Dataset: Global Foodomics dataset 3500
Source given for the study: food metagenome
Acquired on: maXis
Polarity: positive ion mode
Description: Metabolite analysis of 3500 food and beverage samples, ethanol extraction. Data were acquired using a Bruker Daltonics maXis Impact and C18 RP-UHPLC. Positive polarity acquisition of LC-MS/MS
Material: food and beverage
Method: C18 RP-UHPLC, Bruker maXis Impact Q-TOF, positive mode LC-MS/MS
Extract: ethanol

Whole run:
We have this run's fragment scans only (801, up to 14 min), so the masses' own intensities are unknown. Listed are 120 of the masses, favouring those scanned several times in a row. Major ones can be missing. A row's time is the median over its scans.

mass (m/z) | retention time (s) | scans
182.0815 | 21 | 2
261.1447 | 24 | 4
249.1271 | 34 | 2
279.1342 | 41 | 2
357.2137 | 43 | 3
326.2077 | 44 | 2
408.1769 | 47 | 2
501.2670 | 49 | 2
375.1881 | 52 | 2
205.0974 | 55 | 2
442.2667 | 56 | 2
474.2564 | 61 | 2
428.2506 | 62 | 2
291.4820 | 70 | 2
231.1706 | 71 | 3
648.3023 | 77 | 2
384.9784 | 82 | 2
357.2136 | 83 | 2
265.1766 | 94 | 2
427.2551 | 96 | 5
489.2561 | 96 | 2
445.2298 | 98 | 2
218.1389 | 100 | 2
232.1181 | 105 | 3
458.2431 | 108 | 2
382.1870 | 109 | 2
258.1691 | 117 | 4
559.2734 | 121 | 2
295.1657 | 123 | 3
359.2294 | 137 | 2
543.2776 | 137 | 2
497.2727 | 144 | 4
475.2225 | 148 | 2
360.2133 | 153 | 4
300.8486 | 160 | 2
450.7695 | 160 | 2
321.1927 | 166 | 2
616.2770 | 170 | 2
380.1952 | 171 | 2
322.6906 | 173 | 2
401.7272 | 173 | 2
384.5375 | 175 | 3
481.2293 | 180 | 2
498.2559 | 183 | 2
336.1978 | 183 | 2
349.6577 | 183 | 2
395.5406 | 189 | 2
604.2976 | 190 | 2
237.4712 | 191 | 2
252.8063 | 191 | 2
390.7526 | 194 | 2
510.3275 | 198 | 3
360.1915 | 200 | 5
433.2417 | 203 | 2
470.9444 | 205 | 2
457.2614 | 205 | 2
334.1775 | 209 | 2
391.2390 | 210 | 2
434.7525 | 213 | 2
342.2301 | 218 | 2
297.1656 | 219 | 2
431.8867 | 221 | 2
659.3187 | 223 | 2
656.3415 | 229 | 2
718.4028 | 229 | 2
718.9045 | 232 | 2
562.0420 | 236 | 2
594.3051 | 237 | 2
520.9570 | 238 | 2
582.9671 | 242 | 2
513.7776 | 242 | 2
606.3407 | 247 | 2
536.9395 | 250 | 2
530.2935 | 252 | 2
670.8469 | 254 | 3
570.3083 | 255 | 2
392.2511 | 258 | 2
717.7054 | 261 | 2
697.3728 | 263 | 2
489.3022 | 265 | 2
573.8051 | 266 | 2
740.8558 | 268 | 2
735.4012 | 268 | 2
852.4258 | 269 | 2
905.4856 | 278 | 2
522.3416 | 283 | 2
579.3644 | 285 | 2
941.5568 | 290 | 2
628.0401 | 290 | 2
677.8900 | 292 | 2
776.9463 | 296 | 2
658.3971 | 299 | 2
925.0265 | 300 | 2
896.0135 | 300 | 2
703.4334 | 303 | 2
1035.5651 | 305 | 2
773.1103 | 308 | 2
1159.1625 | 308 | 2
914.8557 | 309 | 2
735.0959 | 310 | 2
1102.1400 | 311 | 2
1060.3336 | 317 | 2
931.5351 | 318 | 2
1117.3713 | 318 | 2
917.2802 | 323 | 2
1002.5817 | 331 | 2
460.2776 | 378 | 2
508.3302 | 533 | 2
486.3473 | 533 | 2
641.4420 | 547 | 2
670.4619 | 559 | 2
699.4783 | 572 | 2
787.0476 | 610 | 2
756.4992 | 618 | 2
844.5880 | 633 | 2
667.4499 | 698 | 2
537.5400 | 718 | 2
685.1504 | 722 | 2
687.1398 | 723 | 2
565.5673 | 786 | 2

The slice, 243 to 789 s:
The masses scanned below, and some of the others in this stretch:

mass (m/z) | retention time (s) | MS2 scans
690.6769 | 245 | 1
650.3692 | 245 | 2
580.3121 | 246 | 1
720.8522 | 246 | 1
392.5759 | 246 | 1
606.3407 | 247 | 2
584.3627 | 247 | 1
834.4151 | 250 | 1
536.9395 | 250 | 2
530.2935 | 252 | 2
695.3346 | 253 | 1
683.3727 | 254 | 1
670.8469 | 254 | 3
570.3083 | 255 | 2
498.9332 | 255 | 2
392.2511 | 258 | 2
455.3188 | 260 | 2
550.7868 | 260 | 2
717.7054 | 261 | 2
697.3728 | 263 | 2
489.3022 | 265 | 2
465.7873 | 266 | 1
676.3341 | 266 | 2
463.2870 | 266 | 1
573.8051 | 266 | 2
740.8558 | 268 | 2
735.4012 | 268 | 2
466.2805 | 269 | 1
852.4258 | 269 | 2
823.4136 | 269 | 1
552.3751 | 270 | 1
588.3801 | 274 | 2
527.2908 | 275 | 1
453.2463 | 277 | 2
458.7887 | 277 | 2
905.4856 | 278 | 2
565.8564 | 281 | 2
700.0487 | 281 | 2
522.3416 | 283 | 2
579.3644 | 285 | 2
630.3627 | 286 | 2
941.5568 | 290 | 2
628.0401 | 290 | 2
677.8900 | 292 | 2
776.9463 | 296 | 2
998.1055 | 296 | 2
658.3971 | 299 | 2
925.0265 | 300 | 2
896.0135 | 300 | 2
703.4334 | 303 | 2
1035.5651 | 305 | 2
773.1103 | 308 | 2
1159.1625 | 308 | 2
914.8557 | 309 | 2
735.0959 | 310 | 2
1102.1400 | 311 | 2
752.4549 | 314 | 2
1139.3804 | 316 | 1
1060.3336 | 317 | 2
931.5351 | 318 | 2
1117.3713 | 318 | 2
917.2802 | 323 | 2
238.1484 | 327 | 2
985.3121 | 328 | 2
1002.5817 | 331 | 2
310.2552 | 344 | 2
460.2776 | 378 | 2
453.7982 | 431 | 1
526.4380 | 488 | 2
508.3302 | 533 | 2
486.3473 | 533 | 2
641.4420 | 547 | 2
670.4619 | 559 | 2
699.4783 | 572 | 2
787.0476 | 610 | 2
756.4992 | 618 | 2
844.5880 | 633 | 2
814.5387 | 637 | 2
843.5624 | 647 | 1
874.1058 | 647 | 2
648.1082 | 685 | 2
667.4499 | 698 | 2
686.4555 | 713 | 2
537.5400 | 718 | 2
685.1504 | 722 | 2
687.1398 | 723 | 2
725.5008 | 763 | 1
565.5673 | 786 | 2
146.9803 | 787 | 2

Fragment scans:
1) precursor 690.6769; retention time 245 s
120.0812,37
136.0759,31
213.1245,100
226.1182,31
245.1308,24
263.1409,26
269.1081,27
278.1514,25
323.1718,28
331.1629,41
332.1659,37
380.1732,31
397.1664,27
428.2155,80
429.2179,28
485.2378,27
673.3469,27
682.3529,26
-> Fragments with one fitting formula: 136.0759 C8H10NO+. Often a marker: 136.0759 (tyrosine immonium); isomers are possible. Formula: undetermined. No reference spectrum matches.

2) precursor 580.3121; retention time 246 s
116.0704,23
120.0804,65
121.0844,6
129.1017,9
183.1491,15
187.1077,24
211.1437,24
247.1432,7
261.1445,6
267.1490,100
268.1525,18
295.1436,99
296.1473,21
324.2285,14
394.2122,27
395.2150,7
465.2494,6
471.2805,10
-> Likely CC(NC(=O)C(NC(=O)C(Cc1ccccc1)NC(=O)C(N)Cc1ccccc1)C(C)C)C(=O)N1CCCC1C(=O)O or a close isomer (C31H41N5O6, [M+H]+). Estimated probability 0.76.
Peak assignments:
  465.2494 C26H33N4O4+
  394.2122 C23H28N3O3+
  324.2285 C17H30N3O3+
  295.1436 C18H19N2O2+
  267.1490 C17H19N2O+
  261.1445 C11H21N2O5+
  247.1432 C14H19N2O2+
  211.1437 C11H19N2O2+
  187.1077 C8H15N2O3+
  183.1491 C10H19N2O+
  129.1017 C6H13N2O+
  116.0704 C5H10NO2+

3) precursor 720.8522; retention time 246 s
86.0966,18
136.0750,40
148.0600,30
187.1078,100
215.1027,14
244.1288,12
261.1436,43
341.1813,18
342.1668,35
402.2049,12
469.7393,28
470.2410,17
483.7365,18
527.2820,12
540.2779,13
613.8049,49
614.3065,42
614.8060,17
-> Fragments with one fitting formula: 86.0966 C5H12N+. Often a marker: 86.0966 (leucine or isoleucine immonium); isomers are possible. Formula: undetermined. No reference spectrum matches.

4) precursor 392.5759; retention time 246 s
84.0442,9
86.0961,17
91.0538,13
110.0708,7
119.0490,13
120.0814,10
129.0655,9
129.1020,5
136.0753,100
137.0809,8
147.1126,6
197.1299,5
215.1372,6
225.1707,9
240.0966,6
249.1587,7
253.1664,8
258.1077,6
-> Fragments with one fitting formula: 147.1126 C6H15N2O2+, 129.0655 C5H9N2O2+, 110.0708 C5H8N3+, 91.0538 C7H7+, 86.0961 C5H12N+, 84.0442 C4H6NO+. Often a marker: 86.0961 (leucine or isoleucine immonium); isomers are possible. Formula: undetermined. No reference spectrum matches.

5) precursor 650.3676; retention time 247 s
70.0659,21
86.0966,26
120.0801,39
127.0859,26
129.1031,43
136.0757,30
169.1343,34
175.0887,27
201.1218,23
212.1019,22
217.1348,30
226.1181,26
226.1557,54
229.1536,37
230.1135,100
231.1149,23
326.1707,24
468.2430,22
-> Fragments with one fitting formula: 169.1343 C9H17N2O+, 129.1031 C6H13N2O+, 86.0966 C5H12N+, 70.0659 C4H8N+. Often a marker: 86.0966 (leucine or isoleucine immonium), 70.0659 (proline immonium); isomers are possible. Formula: undetermined. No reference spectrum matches.

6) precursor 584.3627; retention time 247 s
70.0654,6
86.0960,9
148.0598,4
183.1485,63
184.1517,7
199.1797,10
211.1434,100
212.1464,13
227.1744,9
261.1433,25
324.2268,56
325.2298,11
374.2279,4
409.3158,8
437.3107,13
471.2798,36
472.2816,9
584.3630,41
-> Likely formula C28H49N5O8 ([M+H]+, ion C28H50N5O8+). Estimated probability 0.97.
Peak assignments:
  584.3630 C28H50N5O8+ (precursor)
  471.2798 C22H39N4O7+
  324.2268 C17H30N3O3+
  211.1434 C11H19N2O2+
  199.1797 C11H23N2O+
  183.1485 C10H19N2O+
  86.0960 C5H12N+
  70.0654 C4H8N+

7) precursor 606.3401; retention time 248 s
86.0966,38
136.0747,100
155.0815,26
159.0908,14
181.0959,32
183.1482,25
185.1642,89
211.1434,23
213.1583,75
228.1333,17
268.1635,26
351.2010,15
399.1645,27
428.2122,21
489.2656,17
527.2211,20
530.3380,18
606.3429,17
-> Appears at about the same time as scan 6, and the two masses fit one molecule, C28H49N5O8, as [M+H]+ there and [M+Na]+ here. From this scan alone: Fragments with one fitting formula: 159.0908 C10H11N2+, 86.0966 C5H12N+. Often a marker: 86.0966 (leucine or isoleucine immonium); isomers are possible. Formula: undetermined. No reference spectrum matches.

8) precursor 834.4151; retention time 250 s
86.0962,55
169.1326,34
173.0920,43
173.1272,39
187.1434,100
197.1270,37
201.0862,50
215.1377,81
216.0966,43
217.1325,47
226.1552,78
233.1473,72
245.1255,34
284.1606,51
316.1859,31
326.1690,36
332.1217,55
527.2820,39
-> Fragments with one fitting formula: 173.0920 C7H13N2O3+, 86.0962 C5H12N+. Often a marker: 86.0962 (leucine or isoleucine immonium); isomers are possible. Formula: undetermined. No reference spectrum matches.

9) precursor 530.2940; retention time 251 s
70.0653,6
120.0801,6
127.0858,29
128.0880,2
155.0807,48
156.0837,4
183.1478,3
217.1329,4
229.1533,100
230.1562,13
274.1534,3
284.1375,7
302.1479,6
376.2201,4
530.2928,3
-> Likely formula C27H39N5O6 ([M+H]+, ion C27H40N5O6+). Estimated probability 1.00.
Peak assignments:
  530.2928 C27H40N5O6+ (precursor)
  155.0807 C7H11N2O2+
  127.0858 C6H11N2O+
  70.0653 C4H8N+
Ranked candidates for C27H39N5O6 [M+H]+:
  CCC(C)C(NC(=O)C1CCCN1C(=O)C(Cc1ccccc1)NC(=O)C1CCCN1C(=O)CN)C(=O)O, p=0.49
  CC(C)CC(NC(=O)C1CCCN1C(=O)C(Cc1ccccc1)NC(=O)C1CCCN1C(=O)CN)C(=O)O, p=0.21
  not listed, p=0.30

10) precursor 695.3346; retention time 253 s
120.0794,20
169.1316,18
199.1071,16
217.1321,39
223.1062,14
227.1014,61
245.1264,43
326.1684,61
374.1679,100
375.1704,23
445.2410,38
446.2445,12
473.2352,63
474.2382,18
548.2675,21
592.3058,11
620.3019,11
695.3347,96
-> Mass differences fit C2H5NO2 to 620.3019. Formula: undetermined. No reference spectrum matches.

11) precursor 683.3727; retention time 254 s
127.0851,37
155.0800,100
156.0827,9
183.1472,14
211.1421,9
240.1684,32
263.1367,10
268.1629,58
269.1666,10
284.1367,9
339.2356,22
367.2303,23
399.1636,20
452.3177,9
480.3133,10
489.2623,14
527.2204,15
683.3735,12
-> Formula: undetermined. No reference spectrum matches.

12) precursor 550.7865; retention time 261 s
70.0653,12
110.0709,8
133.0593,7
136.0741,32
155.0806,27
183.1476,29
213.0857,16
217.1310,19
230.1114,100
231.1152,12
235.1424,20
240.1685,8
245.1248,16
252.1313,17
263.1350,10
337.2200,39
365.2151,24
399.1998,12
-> Fragments with one fitting formula: 110.0709 C5H8N3+, 70.0653 C4H8N+. Formula: undetermined. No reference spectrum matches.

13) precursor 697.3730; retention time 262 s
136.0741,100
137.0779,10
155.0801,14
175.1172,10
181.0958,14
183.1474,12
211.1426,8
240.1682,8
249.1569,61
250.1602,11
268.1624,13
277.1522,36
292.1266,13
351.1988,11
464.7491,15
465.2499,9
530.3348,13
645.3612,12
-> Best formula C37H45FN10O3 as [M+H]+; not identified further.
Peak assignments:
  155.0801 C5H9N5O+•

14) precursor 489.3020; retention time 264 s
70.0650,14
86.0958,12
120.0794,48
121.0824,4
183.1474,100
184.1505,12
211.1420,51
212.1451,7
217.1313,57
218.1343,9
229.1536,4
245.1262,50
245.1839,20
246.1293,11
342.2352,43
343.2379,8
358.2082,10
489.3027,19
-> Fragments with one fitting formula: 86.0958 C5H12N+, 70.0650 C4H8N+. Formula: undetermined. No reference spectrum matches.

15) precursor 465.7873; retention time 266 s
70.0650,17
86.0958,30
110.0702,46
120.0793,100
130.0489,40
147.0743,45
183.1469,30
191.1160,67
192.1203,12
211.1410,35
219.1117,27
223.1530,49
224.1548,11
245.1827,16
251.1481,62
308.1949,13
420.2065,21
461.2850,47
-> Fragments with one fitting formula: 86.0958 C5H12N+, 70.0650 C4H8N+. Often a marker: 86.0958 (leucine or isoleucine immonium), 70.0650 (proline immonium); isomers are possible. Formula: undetermined. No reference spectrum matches.

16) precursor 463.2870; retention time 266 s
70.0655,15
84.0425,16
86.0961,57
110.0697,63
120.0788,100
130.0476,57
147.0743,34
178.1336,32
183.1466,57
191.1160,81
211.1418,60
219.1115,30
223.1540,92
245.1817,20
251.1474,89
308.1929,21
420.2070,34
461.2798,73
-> Fragments with one fitting formula: 86.0961 C5H12N+, 70.0655 C4H8N+. Often a marker: 86.0961 (leucine or isoleucine immonium), 70.0655 (proline immonium); isomers are possible. Formula: undetermined. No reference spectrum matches.

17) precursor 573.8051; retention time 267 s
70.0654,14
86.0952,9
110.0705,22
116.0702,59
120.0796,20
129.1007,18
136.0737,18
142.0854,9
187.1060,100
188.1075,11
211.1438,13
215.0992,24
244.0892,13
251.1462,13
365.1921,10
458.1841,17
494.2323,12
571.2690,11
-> Fragments with one fitting formula: 116.0702 C5H10NO2+, 110.0705 C5H8N3+, 70.0654 C4H8N+. Often a marker: 110.0705 (histidine immonium); isomers are possible. Formula: undetermined. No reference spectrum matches.

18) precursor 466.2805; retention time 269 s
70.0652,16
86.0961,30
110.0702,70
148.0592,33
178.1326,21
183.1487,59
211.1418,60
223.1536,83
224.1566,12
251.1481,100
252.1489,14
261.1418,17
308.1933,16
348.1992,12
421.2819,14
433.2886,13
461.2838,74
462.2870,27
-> Fragments with one fitting formula: 86.0961 C5H12N+, 70.0652 C4H8N+. Often a marker: 86.0961 (leucine or isoleucine immonium), 70.0652 (proline immonium); isomers are possible. Formula: undetermined. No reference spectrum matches.

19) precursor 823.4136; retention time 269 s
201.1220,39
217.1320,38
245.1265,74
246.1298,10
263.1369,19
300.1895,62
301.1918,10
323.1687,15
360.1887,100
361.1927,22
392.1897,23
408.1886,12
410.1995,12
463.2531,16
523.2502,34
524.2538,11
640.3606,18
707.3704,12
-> Formula: undetermined. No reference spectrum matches.

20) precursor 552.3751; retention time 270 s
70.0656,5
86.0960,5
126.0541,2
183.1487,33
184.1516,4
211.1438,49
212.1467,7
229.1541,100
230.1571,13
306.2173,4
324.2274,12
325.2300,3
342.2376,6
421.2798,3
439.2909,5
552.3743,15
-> Likely formula C28H49N5O6 ([M+H]+, ion C28H50N5O6+). Estimated probability 0.98. Likely class: Carboxylic acids and derivatives.
Peak assignments:
  552.3743 C28H50N5O6+ (precursor)
  439.2909 C22H39N4O5+
  342.2376 C17H32N3O4+
  324.2274 C17H30N3O3+
  306.2173 C17H28N3O2+
  229.1541 C11H21N2O3+
  211.1438 C11H19N2O2+
  183.1487 C10H19N2O+
  86.0960 C5H12N+
  70.0656 C4H8N+
Ranked candidates for C28H49N5O6 [M+H]+:
  CC(C)CC(N)C(=O)N1CCCC1C(=O)NC(CC(C)C)C(=O)N1CCCC1C(=O)NC(CC(C)C)C(=O)O, p=0.33
  CCC(C)C(N)C(=O)N1CCCC1C(=O)NC(C(=O)N1CCCC1C(=O)NC(C(=O)O)C(C)CC)C(C)CC (in silico), p=0.10
  not listed, p=0.57

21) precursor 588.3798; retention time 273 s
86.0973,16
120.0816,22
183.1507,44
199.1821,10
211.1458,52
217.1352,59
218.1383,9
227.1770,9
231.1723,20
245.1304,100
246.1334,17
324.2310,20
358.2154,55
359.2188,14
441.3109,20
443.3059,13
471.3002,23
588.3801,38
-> Composition C31H50N5O6+; not identified further.

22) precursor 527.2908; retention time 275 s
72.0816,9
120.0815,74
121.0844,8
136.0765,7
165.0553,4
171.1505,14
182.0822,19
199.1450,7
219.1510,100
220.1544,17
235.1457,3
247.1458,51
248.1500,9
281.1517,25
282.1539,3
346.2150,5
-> Composition C28H39N4O6+; not identified further.

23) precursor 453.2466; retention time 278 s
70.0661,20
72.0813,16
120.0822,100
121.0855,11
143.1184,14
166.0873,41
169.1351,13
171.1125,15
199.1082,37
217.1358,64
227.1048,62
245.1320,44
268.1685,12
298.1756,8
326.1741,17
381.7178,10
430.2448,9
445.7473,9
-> Fragments with one fitting formula: 143.1184 C7H15N2O+, 72.0813 C4H10N+, 70.0661 C4H8N+. Often a marker: 70.0661 (proline immonium); isomers are possible. Formula: undetermined. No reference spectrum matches.

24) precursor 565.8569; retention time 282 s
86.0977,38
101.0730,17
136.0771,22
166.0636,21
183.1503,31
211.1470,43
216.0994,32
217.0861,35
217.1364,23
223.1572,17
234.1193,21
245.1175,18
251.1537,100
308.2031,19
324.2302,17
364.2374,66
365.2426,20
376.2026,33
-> Formula: undetermined. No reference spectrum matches.

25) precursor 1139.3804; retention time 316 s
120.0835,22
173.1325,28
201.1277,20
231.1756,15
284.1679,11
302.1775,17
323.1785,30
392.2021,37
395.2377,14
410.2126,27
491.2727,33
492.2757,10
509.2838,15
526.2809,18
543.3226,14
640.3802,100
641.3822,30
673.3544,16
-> Fragments with one fitting formula: 173.1325 C13H17+. Formula: undetermined. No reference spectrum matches.

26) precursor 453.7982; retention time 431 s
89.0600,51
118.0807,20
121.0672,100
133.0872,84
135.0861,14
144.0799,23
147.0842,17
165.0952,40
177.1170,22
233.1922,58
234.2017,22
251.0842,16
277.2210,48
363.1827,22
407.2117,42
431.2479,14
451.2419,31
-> Fragments with one fitting formula: 144.0799 C10H10N+, 89.0600 C4H9O2+. Often a marker: 89.0600 (polyethylene glycol unit); isomers are possible. Formula: undetermined. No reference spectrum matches.

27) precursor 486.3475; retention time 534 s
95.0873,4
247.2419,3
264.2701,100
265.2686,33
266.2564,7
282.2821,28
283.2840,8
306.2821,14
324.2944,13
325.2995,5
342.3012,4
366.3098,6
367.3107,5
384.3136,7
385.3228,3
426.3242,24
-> Mass differences fit C2H4O2 to 426.3242, C6H10O5 to 324.2944, C6H12O6 to 306.2821. Formula: undetermined. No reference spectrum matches.

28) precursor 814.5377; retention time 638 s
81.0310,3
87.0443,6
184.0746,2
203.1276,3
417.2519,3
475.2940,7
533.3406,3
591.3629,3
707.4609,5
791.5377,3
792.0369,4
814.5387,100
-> Composition C47H77NO8P+; not identified further. A better scan would help confirm this. Estimated probability 0.94.
Peak assignments:
  814.5387 C47H77NO8P+ (precursor)
  707.4609 C40H68O8P+
  533.3406 C31H50O5P+
  417.2519 C24H35NO5+•
  203.1276 C10H19O4+
  87.0443 C4H7O2+

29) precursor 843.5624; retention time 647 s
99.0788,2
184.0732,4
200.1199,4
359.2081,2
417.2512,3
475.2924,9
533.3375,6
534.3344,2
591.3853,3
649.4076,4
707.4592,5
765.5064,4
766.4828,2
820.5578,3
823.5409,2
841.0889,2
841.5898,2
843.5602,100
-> Tentative composition C46H81N2NaO8P+. Another ion of the same compound would help confirm this. Estimated probability 0.52.

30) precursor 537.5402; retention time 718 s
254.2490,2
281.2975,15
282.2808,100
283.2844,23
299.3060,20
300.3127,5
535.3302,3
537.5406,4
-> Likely formula C34H68N2O2 ([M+H]+, ion C34H69N2O2+). Estimated probability 0.96. Likely class: Fatty Acyls.
Peak assignments:
  537.5406 C34H69N2O2+ (precursor)
  299.3060 C18H39N2O+
  282.2808 C18H36NO+
Ranked candidates for C34H68N2O2 [M+H]+:
  N-[2-(hexadecanoylamino)ethyl]hexadecanamide, CCCCCCCCCCCCCCCC(=O)NCCNC(=O)CCCCCCCCCCCCCCC, p=0.55
  not listed, p=0.45

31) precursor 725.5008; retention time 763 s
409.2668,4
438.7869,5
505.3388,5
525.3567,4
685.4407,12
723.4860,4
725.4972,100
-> Tentative composition C39H73NaO8P+. What was isolated is the M+2 isotope of that ion.

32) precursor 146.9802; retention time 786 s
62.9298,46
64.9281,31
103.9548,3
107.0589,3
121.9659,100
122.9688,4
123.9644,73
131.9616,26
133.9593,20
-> Likely inorganic or metal-containing ion. Estimated probability 0.80.

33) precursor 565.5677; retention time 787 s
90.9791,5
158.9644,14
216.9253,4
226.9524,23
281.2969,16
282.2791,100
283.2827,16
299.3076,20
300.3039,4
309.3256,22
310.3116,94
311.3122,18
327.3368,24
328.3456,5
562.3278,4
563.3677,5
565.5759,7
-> Tentatively N-[2-(hexadecanoylamino)ethyl]octadecanamide, CCCCCCCCCCCCCCCCCC(=O)NCCNC(=O)CCCCCCCCCCCCCCC or a related isomer (C36H72N2O2, [M+H]+). Estimated probability 0.55.
Peak assignments:
  327.3368 C20H43N2O+
  310.3116 C20H40NO+
  309.3256 C20H41N2+
  282.2791 C18H36NO+

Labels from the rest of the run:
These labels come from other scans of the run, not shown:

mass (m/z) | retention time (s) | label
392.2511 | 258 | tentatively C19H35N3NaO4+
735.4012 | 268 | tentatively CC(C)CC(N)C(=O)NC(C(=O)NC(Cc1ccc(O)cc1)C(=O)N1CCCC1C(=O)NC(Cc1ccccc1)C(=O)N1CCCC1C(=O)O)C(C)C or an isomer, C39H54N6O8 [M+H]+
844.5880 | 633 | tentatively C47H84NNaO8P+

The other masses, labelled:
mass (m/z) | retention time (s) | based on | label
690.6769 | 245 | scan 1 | unknown
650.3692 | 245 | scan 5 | unknown
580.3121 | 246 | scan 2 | likely CC(NC(=O)C(NC(=O)C(Cc1ccccc1)NC(=O)C(N)Cc1ccccc1)C(C)C)C(=O)N1CCCC1C(=O)O or an isomer, C31H41N5O6 [M+H]+
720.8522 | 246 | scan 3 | unknown
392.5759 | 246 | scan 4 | unknown
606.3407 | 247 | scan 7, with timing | probably [M+Na]+ of the molecule that gives 584.3627 (C28H49N5O8)
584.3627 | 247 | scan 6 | probably C28H49N5O8 [M+H]+
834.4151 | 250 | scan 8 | unknown
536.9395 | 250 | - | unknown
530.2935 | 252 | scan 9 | probably C27H39N5O6 [M+H]+
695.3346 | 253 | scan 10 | unknown
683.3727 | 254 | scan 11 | unknown
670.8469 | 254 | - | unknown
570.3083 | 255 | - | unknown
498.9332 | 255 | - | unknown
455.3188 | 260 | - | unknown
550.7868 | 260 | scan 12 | unknown
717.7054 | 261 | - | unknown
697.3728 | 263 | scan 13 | probably C37H45FN10O3 [M+H]+
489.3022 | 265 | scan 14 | unknown
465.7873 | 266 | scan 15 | unknown
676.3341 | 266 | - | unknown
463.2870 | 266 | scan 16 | unknown
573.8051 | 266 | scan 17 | unknown
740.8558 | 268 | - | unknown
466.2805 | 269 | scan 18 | unknown
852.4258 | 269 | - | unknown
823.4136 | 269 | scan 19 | unknown
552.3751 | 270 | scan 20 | probably C28H49N5O6 [M+H]+
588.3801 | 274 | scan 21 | probably C31H50N5O6+
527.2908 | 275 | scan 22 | probably C28H39N4O6+
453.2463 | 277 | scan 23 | unknown
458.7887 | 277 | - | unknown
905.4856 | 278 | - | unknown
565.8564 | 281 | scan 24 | unknown
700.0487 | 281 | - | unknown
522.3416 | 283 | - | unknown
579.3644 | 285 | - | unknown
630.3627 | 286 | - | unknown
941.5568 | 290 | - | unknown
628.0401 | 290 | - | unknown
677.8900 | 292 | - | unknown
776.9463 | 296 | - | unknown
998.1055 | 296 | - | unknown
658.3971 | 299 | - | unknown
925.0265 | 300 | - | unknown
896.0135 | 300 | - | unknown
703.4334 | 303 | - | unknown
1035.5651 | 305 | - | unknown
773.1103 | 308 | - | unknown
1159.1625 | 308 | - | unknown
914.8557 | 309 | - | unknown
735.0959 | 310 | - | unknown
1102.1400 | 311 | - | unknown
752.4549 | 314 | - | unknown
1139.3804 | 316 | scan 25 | unknown
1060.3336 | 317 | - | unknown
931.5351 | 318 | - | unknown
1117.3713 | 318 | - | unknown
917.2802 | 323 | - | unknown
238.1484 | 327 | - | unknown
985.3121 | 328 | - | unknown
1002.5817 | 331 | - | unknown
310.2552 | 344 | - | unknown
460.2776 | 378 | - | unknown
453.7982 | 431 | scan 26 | unknown
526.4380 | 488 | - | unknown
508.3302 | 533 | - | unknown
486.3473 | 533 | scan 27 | unknown
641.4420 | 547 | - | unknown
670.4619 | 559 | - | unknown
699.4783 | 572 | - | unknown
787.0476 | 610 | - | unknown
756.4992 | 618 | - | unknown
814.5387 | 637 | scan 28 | probably C47H77NO8P+
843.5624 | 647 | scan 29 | tentatively C46H81N2NaO8P+
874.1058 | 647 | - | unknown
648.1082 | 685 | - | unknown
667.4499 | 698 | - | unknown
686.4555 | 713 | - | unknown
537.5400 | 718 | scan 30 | probably C34H68N2O2 [M+H]+
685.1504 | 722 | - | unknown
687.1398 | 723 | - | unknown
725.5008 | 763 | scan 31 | perhaps an isotope peak of C39H73NaO8P+
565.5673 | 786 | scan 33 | tentatively N-[2-(hexadecanoylamino)ethyl]octadecanamide or an isomer, C36H72N2O2 [M+H]+, usually a lab contaminant
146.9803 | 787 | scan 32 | probably an inorganic or metal-containing ion

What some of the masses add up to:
- At 247 s, 2 masses probably come from one molecule, C28H49N5O8: 584.3627 [M+H]+ and 606.3407 [M+Na]+.